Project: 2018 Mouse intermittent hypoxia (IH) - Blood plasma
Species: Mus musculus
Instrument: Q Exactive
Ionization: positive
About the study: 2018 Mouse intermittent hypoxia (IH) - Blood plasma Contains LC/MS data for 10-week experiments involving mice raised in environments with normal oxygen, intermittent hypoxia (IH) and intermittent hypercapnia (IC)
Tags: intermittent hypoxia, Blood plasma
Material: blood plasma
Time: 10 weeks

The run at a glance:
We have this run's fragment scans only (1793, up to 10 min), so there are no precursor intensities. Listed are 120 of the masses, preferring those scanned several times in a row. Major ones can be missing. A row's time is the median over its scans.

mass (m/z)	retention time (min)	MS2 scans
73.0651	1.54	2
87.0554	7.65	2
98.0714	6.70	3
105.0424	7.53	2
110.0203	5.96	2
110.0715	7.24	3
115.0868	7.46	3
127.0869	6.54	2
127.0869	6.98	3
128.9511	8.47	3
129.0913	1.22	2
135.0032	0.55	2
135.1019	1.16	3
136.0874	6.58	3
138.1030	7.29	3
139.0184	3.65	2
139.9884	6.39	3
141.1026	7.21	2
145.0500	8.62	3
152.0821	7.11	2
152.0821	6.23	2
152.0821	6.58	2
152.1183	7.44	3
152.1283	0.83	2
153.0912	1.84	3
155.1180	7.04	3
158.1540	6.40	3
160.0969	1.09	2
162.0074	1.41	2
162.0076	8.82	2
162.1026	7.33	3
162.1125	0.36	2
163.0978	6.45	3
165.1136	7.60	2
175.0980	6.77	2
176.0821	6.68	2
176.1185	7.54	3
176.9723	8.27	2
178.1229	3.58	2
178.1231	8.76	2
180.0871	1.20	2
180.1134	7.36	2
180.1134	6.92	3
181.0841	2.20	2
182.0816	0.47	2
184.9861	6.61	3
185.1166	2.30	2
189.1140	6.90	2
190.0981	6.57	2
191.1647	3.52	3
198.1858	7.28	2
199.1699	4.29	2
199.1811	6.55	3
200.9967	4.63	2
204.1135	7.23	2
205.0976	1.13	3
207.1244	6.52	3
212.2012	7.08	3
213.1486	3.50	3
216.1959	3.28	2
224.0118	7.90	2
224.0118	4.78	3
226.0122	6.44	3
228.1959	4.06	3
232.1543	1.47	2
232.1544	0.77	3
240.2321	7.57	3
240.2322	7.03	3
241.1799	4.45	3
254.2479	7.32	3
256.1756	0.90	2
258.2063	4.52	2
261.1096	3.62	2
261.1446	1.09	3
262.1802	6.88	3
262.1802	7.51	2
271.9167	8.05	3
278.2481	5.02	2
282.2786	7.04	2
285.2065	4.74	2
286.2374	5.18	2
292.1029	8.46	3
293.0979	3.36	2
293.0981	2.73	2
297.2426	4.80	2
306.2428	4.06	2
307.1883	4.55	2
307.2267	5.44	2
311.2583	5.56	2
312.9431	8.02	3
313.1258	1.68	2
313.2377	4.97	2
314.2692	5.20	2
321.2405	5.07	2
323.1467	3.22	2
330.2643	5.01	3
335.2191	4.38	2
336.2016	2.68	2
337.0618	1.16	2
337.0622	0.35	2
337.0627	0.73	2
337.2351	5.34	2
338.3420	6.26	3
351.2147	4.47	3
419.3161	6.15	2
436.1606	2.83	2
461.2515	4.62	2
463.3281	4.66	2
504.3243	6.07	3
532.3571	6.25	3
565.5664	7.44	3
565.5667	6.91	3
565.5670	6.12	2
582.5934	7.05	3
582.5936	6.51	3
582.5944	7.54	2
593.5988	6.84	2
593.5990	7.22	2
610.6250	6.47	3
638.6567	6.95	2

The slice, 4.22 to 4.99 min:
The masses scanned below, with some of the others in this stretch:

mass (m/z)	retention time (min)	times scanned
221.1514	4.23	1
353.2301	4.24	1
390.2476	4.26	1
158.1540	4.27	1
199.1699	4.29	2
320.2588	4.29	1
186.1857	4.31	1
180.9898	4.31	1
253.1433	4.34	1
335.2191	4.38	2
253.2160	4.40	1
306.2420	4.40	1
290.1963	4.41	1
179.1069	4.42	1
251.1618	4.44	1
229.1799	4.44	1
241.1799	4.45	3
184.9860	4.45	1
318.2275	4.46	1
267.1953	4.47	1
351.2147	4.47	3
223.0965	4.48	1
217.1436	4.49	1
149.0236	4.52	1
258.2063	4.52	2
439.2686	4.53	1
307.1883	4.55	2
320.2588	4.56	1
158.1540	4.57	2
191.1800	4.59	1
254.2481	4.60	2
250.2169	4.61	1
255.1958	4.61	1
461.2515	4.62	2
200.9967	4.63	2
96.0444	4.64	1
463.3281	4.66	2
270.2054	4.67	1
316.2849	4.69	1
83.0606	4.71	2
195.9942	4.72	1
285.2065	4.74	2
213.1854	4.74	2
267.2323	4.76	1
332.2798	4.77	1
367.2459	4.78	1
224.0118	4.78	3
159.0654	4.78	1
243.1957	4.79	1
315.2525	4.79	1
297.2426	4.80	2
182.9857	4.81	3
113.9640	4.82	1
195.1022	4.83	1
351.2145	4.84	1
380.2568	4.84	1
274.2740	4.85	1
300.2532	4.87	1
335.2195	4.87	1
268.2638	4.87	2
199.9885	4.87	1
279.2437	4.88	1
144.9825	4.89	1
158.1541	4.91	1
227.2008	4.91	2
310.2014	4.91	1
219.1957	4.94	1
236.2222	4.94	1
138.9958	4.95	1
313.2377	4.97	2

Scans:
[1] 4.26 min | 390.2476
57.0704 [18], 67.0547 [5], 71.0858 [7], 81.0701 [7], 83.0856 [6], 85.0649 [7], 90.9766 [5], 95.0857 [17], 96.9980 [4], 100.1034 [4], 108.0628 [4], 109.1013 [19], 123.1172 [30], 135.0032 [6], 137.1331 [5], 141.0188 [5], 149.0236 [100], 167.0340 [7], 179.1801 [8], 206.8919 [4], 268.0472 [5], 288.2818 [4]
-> Small ions: 141.0188 C6H5O4+, 137.1331 C10H17+, 123.1172 C9H15+, 109.1013 C8H13+, 95.0857 C7H11+, 85.0649 C5H9O+, 83.0856 C6H11+, 81.0701 C6H9+, 71.0858 C5H11+, 57.0704 C4H9+.

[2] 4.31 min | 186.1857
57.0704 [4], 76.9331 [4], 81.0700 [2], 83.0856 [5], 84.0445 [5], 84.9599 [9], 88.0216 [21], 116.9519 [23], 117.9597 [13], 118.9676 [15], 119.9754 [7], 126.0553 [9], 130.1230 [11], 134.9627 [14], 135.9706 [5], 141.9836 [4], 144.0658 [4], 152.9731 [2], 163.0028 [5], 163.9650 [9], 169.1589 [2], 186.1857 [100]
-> Ion formula probably C11H24NO+. The call may need more than this one scan.

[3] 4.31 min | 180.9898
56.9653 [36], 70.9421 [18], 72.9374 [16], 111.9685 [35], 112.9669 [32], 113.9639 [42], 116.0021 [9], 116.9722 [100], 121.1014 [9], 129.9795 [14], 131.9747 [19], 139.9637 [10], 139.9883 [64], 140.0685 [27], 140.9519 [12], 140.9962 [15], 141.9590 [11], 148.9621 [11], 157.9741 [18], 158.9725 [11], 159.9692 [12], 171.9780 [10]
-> Likely inorganic or metal-containing ion.

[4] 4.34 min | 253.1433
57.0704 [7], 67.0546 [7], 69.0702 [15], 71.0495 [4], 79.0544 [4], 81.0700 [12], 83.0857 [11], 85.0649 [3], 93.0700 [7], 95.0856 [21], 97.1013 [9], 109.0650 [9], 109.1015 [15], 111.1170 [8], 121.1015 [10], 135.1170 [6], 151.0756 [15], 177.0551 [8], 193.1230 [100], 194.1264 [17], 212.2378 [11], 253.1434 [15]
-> Ion C14H21O4+, likely [M+H]+ of C14H20O4; structure open.
Annotated peaks: 253.1434: C14H21O4+ precursor; 193.1230: C12H17O2+ (C2H4O2 lost); 151.0756: C9H11O2+ (C5H10O2 lost); 135.1170: C10H15+ (C4H6O4 lost); 121.1015: C9H13+ (C5H8O4 lost); 111.1170: C8H15+ (C6H6O4 lost); 109.1015: C8H13+ (C6H8O4 lost); 109.0650: C7H9O+ (C7H12O3 lost); 97.1013: C7H13+ (C7H8O4 lost); 95.0856: C7H11+ (C7H10O4 lost); 93.0700: C7H9+ (C7H12O4 lost); 83.0857: C6H11+ (C8H10O4 lost); 81.0700: C6H9+ (C8H12O4 lost); 69.0702: C5H9+ (C9H12O4 lost); 67.0546: C5H7+ (C9H14O4 lost); 57.0704: C4H9+ (C10H12O4 lost)

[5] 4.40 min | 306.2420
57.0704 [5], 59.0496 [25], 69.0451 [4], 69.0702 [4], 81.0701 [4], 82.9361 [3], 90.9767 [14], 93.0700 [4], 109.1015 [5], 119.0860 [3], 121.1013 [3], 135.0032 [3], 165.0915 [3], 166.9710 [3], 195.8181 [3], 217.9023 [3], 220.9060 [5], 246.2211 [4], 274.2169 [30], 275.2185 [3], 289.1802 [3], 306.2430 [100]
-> Ion formula probably C19H32NO2+.
Annotated peaks: 306.2430: C19H32NO2+ precursor; 274.2169: C18H28NO+ (CH4O lost); 246.2211: C17H28N+ (C2H4O2 lost); 165.0915: C10H13O2+ (C9H19N lost); 121.1013: C9H13+ (C10H19NO2 lost); 119.0860: C9H11+ (C10H21NO2 lost); 109.1015: C8H13+ (C11H19NO2 lost); 93.0700: C7H9+; 81.0701: C6H9+; 69.0702: C5H9+; 59.0496: C3H7O+; 57.0704: C4H9+

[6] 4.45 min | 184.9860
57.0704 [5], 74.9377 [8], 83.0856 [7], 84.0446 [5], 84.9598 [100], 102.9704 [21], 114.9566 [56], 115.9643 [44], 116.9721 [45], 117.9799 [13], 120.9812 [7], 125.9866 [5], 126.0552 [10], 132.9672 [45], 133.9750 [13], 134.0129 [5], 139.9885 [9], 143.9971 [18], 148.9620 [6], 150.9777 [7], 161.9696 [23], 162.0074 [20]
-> Likely inorganic or metal-containing ion.

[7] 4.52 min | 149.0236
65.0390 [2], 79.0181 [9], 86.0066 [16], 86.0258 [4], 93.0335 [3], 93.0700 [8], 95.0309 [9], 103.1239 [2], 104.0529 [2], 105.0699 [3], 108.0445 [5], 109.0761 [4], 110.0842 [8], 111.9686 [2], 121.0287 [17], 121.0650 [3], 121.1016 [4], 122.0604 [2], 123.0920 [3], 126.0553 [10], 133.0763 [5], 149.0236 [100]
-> The ion is C8H5O3+. A better scan would help confirm this.

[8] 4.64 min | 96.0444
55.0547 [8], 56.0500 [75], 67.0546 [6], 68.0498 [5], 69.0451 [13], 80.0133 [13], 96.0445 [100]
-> Ion C5H6NO+, likely [M+H]+ of C5H5NO; structure open.
Ranked candidates for C5H5NO [M+H]+: 3-hydroxypyridine, Oc1cccnc1 (0.06); 4-Pyridinol, O=c1cc[nH]cc1 (0.04); none of these (0.90)
Annotated peaks: 96.0445: C5H6NO+ precursor; 80.0133: C4H2NO+ (CH4 lost); 68.0498: C4H6N+ (CO lost)

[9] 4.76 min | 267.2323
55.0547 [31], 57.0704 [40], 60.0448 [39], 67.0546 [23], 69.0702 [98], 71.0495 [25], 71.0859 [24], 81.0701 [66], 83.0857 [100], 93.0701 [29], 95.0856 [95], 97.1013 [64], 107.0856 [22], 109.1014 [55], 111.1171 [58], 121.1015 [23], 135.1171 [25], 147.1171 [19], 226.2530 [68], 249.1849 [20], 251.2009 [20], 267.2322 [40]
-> The ion is C17H31O2+.
Annotated peaks: 267.2322: C17H31O2+ precursor; 251.2009: C16H27O2+ (CH4 lost); 135.1171: C10H15+ (C7H16O2 lost); 121.1015: C9H13+ (C8H18O2 lost); 111.1171: C8H15+ (C9H16O2 lost); 109.1014: C8H13+ (C9H18O2 lost); 107.0856: C8H11+ (C9H20O2 lost); 97.1013: C7H13+ (C10H18O2 lost); 95.0856: C7H11+ (C10H20O2 lost); 93.0701: C7H9+ (C10H22O2 lost); 83.0857: C6H11+ (C11H20O2 lost); 81.0701: C6H9+ (C11H22O2 lost); 71.0859: C5H11+ (C12H20O2 lost); 71.0495: C4H7O+ (C13H24O lost); 69.0702: C5H9+ (C12H22O2 lost); 67.0546: C5H7+; 57.0704: C4H9+; 55.0547: C4H7+

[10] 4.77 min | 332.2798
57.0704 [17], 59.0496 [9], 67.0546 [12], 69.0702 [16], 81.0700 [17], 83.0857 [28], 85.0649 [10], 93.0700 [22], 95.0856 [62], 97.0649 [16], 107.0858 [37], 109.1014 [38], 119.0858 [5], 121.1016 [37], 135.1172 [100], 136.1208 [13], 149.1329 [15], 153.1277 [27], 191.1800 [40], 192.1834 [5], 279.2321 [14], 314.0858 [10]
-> Ion C18H38NO4+, likely [M+NH4]+ of C18H34O4; structure open.
Ranked candidates for C18H34O4 [M+NH4]+: CC(C)CC(C)(C#CC(C)(CC(C)C)OCCO)OCCO (0.29); none of these (0.71)
Annotated peaks: 279.2321: C18H31O2+ (2 H2O + NH3 lost); 153.1277: C10H17O+; 149.1329: C11H17+; 135.1172: C10H15+; 121.1016: C9H13+; 119.0858: C9H11+; 109.1014: C8H13+; 107.0858: C8H11+; 97.0649: C6H9O+; 95.0856: C7H11+; 93.0700: C7H9+; 85.0649: C5H9O+; 83.0857: C6H11+; 81.0700: C6H9+; 69.0702: C5H9+; 67.0546: C5H7+; 59.0496: C3H7O+; 57.0704: C4H9+

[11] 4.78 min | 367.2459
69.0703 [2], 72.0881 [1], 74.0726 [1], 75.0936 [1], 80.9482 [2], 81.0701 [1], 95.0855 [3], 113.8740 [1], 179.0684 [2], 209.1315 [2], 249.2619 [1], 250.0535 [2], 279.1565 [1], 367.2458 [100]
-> Ion formula probably C19H36NaO5+.

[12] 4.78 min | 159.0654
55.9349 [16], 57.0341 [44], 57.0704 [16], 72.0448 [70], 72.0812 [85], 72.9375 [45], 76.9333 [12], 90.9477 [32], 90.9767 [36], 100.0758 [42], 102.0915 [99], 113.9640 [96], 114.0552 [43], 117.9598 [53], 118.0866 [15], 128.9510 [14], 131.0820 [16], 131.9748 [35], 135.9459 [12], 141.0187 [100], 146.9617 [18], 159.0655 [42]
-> Ion formula probably C7H11O4+. Possibly formed in the source. Much of the strong signal is not assigned to this ion.

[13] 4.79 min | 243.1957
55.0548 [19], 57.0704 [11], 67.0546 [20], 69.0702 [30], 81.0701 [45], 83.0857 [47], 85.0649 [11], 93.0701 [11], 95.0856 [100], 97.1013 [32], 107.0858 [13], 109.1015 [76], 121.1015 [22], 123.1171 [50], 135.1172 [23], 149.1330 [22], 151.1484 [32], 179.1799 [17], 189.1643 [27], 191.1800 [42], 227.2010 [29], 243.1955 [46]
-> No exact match. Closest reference: MG 16:1 ([M+H-H2O]+ 311.2581), shifted by -68.0626 (-C5H8). (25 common, 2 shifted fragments) That gives C14H27O3+. The link is tentative.
Annotated peaks: 243.1955: C14H27O3+ precursor; 151.1484: C11H19+ (C3H8O3 lost); 149.1330: C11H17+; 123.1171: C9H15+ (C5H12O3 lost); 121.1015: C9H13+; 109.1015: C8H13+ (C6H14O3 lost); 107.0858: C8H11+; 97.1013: C7H13+ (C7H14O3 lost); 95.0856: C7H11+ (C7H16O3 lost); 93.0701: C7H9+; 85.0649: C5H9O+ (C9H18O2 lost); 83.0857: C6H11+ (C8H16O3 lost); 81.0701: C6H9+ (C8H18O3 lost); 69.0702: C5H9+ (C9H18O3 lost); 67.0546: C5H7+ (C9H20O3 lost); 57.0704: C4H9+ (C10H18O3 lost); 55.0548: C4H7+ (C10H20O3 lost)

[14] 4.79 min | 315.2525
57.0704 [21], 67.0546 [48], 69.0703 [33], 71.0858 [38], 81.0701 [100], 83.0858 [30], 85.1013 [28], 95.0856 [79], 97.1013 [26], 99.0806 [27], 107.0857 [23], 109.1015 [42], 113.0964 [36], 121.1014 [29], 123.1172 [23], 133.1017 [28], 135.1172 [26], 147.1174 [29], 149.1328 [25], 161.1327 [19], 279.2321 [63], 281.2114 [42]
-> Appears at about the same time as scan 10, and the two masses fit one molecule, C18H34O4, as [M+NH4]+ there and [M+H]+ here. So this ion is probably C18H35O4+.
Annotated peaks: 281.2114: C17H29O3+; 279.2321: C18H31O2+ (2 H2O lost); 161.1327: C12H17+; 149.1328: C11H17+; 147.1174: C11H15+; 135.1172: C10H15+; 133.1017: C10H13+; 123.1172: C9H15+ (C9H20O4 lost); 121.1014: C9H13+; 113.0964: C7H13O+; 109.1015: C8H13+; 107.0857: C8H11+; 99.0806: C6H11O+; 97.1013: C7H13+; 95.0856: C7H11+; 85.1013: C6H13+; 83.0858: C6H11+; 81.0701: C6H9+; 71.0858: C5H11+; 69.0703: C5H9+; 67.0546: C5H7+; 57.0704: C4H9+

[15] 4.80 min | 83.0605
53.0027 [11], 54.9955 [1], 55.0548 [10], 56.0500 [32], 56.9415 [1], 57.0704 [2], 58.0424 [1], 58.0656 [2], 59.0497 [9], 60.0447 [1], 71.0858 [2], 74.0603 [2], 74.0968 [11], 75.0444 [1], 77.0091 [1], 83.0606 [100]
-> Ion C4H7N2+, likely [M+H]+ of C4H6N2; structure open.

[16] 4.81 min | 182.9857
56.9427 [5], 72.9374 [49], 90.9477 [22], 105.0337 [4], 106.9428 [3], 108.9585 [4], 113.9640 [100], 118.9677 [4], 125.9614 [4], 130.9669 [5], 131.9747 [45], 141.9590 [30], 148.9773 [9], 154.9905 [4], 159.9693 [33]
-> Likely inorganic or metal-containing ion.

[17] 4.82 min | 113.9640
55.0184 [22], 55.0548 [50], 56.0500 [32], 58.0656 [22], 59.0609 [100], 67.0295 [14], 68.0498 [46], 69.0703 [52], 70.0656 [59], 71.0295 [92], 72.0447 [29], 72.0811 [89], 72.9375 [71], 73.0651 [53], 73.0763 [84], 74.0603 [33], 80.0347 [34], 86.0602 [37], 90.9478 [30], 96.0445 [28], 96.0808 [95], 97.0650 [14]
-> No confident match or formula.

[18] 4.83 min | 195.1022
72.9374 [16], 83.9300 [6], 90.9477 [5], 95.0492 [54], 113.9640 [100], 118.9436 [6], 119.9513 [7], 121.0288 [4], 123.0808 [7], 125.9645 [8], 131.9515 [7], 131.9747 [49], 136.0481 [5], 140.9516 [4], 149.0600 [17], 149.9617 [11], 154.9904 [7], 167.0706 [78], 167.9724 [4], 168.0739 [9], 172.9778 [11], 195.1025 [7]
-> Ion C11H15O3+, likely [M+H]+ of C11H14O3; structure open. Much of the strong signal is not assigned to this ion.

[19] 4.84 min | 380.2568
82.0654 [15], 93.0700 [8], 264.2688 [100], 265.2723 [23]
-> Likely the lipid SPBP 18:1;O2 (C18H38NO5P, [M+H]+). Much of the strong signal is not assigned to this ion.

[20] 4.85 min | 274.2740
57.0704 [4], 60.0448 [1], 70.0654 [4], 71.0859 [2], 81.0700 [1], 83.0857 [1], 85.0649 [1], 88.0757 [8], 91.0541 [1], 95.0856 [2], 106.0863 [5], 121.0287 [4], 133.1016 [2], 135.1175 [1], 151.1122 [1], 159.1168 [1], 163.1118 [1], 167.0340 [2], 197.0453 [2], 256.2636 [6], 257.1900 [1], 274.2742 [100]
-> The ion is C16H36NO2+.
Annotated peaks: 274.2742: C16H36NO2+ precursor; 256.2636: C16H34NO+ (H2O lost); 135.1175: C10H15+; 95.0856: C7H11+; 85.0649: C5H9O+; 83.0857: C6H11+; 81.0700: C6H9+; 71.0859: C5H11+; 57.0704: C4H9+

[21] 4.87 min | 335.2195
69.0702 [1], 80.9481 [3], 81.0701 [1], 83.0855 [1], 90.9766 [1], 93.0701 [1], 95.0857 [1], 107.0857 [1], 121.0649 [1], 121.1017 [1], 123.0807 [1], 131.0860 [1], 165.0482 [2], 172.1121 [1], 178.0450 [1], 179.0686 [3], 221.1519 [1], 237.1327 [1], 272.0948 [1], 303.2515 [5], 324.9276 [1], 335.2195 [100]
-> Ion formula probably C18H32NaO4+. A better scan would help confirm this.

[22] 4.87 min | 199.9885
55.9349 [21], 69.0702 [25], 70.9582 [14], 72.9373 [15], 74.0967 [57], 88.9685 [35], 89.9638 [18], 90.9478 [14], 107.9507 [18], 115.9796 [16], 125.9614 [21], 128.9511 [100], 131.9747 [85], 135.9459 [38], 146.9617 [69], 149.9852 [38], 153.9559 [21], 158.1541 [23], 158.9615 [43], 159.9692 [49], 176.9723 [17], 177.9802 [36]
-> Likely inorganic or metal-containing ion.

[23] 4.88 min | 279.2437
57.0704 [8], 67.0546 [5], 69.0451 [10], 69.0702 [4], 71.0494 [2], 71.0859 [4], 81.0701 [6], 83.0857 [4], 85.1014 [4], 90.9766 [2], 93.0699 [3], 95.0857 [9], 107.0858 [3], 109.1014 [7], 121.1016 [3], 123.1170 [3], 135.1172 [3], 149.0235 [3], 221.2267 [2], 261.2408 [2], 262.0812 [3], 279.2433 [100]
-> Small ions: 135.1172 C10H15+, 123.1170 C9H15+, 121.1016 C9H13+, 109.1014 C8H13+, 107.0858 C8H11+, 95.0857 C7H11+, 93.0699 C7H9+, 85.1014 C6H13+, 83.0857 C6H11+, 81.0701 C6H9+, 71.0859 C5H11+, 71.0494 C4H7O+, 69.0702 C5H9+, 69.0451 C3H5N2+, 67.0546 C5H7+, 57.0704 C4H9+. Ranked ion formulas (unconfirmed): C17H31N2O+, score 0.35.

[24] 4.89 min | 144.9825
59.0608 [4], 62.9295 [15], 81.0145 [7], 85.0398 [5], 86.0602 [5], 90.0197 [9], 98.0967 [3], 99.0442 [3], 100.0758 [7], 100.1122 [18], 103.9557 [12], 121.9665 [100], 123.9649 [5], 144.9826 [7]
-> Likely inorganic or metal-containing ion.

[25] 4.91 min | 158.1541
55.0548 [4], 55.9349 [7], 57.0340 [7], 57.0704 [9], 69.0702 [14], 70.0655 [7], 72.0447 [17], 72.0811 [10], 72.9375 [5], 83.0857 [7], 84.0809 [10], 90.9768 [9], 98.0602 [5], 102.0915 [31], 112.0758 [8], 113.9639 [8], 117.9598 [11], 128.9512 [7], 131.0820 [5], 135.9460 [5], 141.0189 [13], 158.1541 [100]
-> Ion C9H20NO+, likely [M+H]+ of C9H19NO; structure open.
Annotated peaks: 158.1541: C9H20NO+ precursor; 102.0915: C5H12NO+ (C4H8 lost); 84.0809: C5H10N+ (C4H10O lost); 83.0857: C6H11+ (C3H9NO lost); 72.0811: C4H10N+ (C5H10O lost); 72.0447: C3H6NO+ (C6H14 lost); 70.0655: C4H8N+ (C5H12O lost); 69.0702: C5H9+ (C4H11NO lost); 57.0704: C4H9+ (C5H11NO lost); 57.0340: C3H5O+ (C6H15N lost); 55.0548: C4H7+ (C5H13NO lost)

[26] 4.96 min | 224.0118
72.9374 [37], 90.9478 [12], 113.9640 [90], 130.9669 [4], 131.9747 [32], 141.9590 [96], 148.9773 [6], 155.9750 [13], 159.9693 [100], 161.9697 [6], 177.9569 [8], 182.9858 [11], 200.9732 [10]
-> Likely inorganic or metal-containing ion.

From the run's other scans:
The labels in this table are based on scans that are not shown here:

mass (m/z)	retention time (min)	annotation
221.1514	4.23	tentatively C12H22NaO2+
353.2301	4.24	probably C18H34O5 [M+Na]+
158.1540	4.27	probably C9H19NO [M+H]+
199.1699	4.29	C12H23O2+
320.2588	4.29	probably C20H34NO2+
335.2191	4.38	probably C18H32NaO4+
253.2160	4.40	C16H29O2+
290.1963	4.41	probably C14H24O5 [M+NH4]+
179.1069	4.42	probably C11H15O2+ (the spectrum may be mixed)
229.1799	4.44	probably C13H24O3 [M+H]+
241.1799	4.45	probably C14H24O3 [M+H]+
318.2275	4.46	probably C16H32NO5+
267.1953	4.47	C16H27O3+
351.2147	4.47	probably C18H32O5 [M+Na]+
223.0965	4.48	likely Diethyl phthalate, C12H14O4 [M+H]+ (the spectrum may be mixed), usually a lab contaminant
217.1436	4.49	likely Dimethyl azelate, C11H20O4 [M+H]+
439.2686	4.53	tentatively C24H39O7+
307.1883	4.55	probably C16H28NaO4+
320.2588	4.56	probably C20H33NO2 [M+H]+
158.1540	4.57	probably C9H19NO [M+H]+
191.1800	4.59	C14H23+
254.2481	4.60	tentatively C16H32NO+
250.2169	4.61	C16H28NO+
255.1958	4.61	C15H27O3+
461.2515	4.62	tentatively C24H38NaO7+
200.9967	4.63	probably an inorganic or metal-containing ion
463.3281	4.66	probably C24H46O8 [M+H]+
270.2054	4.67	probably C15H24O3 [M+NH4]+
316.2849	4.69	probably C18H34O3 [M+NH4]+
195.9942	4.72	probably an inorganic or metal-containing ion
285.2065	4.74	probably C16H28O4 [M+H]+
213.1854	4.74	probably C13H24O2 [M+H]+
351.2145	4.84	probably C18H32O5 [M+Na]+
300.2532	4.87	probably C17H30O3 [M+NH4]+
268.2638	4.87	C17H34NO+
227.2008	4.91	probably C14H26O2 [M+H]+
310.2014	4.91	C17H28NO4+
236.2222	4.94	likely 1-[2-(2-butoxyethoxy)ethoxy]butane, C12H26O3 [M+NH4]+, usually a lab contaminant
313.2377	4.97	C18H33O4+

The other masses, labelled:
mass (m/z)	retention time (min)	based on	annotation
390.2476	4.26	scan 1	unassigned
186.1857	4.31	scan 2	tentatively C11H24NO+
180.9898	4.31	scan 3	probably an inorganic or metal-containing ion
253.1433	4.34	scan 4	probably C14H20O4 [M+H]+
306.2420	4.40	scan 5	tentatively C19H32NO2+
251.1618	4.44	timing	probably [M+Na]+ of the molecule that gives 229.1799 (C13H24O3)
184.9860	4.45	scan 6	probably an inorganic or metal-containing ion
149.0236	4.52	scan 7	probably C8H5O3+
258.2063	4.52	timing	probably [M+NH4]+ of the molecule that gives 241.1799 (C14H24O3)
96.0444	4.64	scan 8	probably C5H5NO [M+H]+
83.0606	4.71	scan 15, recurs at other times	probably C4H6N2 [M+H]+ (perhaps background, or a peak's tail)
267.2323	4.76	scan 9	C17H31O2+
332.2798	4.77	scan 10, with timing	probably [M+NH4]+ of the molecule that gives 315.2525 (C18H34O4)
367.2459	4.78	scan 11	tentatively C19H36NaO5+
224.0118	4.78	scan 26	probably an inorganic or metal-containing ion
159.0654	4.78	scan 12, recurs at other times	tentatively C7H11O4+ (the spectrum may be mixed) (perhaps background, or a peak's tail)
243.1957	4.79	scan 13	C14H27O3+
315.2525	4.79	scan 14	probably C18H34O4 [M+H]+
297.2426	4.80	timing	probably [M+H-H2O]+ of the molecule that gives 315.2525 (C18H34O4)
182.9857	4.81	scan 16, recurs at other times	probably an inorganic or metal-containing ion (perhaps background, or a peak's tail)
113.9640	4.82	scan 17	unassigned
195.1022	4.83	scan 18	probably C11H14O3 [M+H]+ (the spectrum may be mixed)
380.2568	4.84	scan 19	likely SPBP 18:1;O2, C18H38NO5P [M+H]+ (the spectrum may be mixed)
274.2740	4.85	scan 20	C16H36NO2+
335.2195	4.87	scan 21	tentatively C18H32NaO4+
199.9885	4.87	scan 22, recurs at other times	probably an inorganic or metal-containing ion (perhaps background, or a peak's tail)
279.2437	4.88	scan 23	unassigned
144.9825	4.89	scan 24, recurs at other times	probably an inorganic or metal-containing ion (perhaps background, or a peak's tail)
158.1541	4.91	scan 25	probably C9H19NO [M+H]+
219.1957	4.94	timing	probably [M+H]+ of the molecule that gives 236.2222 (likely 1-[2-(2-butoxyethoxy)ethoxy]butane), usually a lab contaminant
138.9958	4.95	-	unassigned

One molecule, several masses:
- At 4.44 min, 2 masses probably come from one molecule, C13H24O3: 229.1799 [M+H]+ and 251.1618 [M+Na]+.
- At 4.45 min, 2 masses probably come from one molecule, C14H24O3: 241.1799 [M+H]+ and 258.2063 [M+NH4]+.
- At 4.79 min, 3 masses probably come from one molecule, C18H34O4: 315.2525 [M+H]+, 332.2798 [M+NH4]+ and 297.2426 [M+H-H2O]+.
- At 4.94 min, 2 masses probably come from one molecule, likely 1-[2-(2-butoxyethoxy)ethoxy]butane (C12H26O3), usually a lab contaminant: 236.2222 [M+NH4]+ and 219.1957 [M+H]+.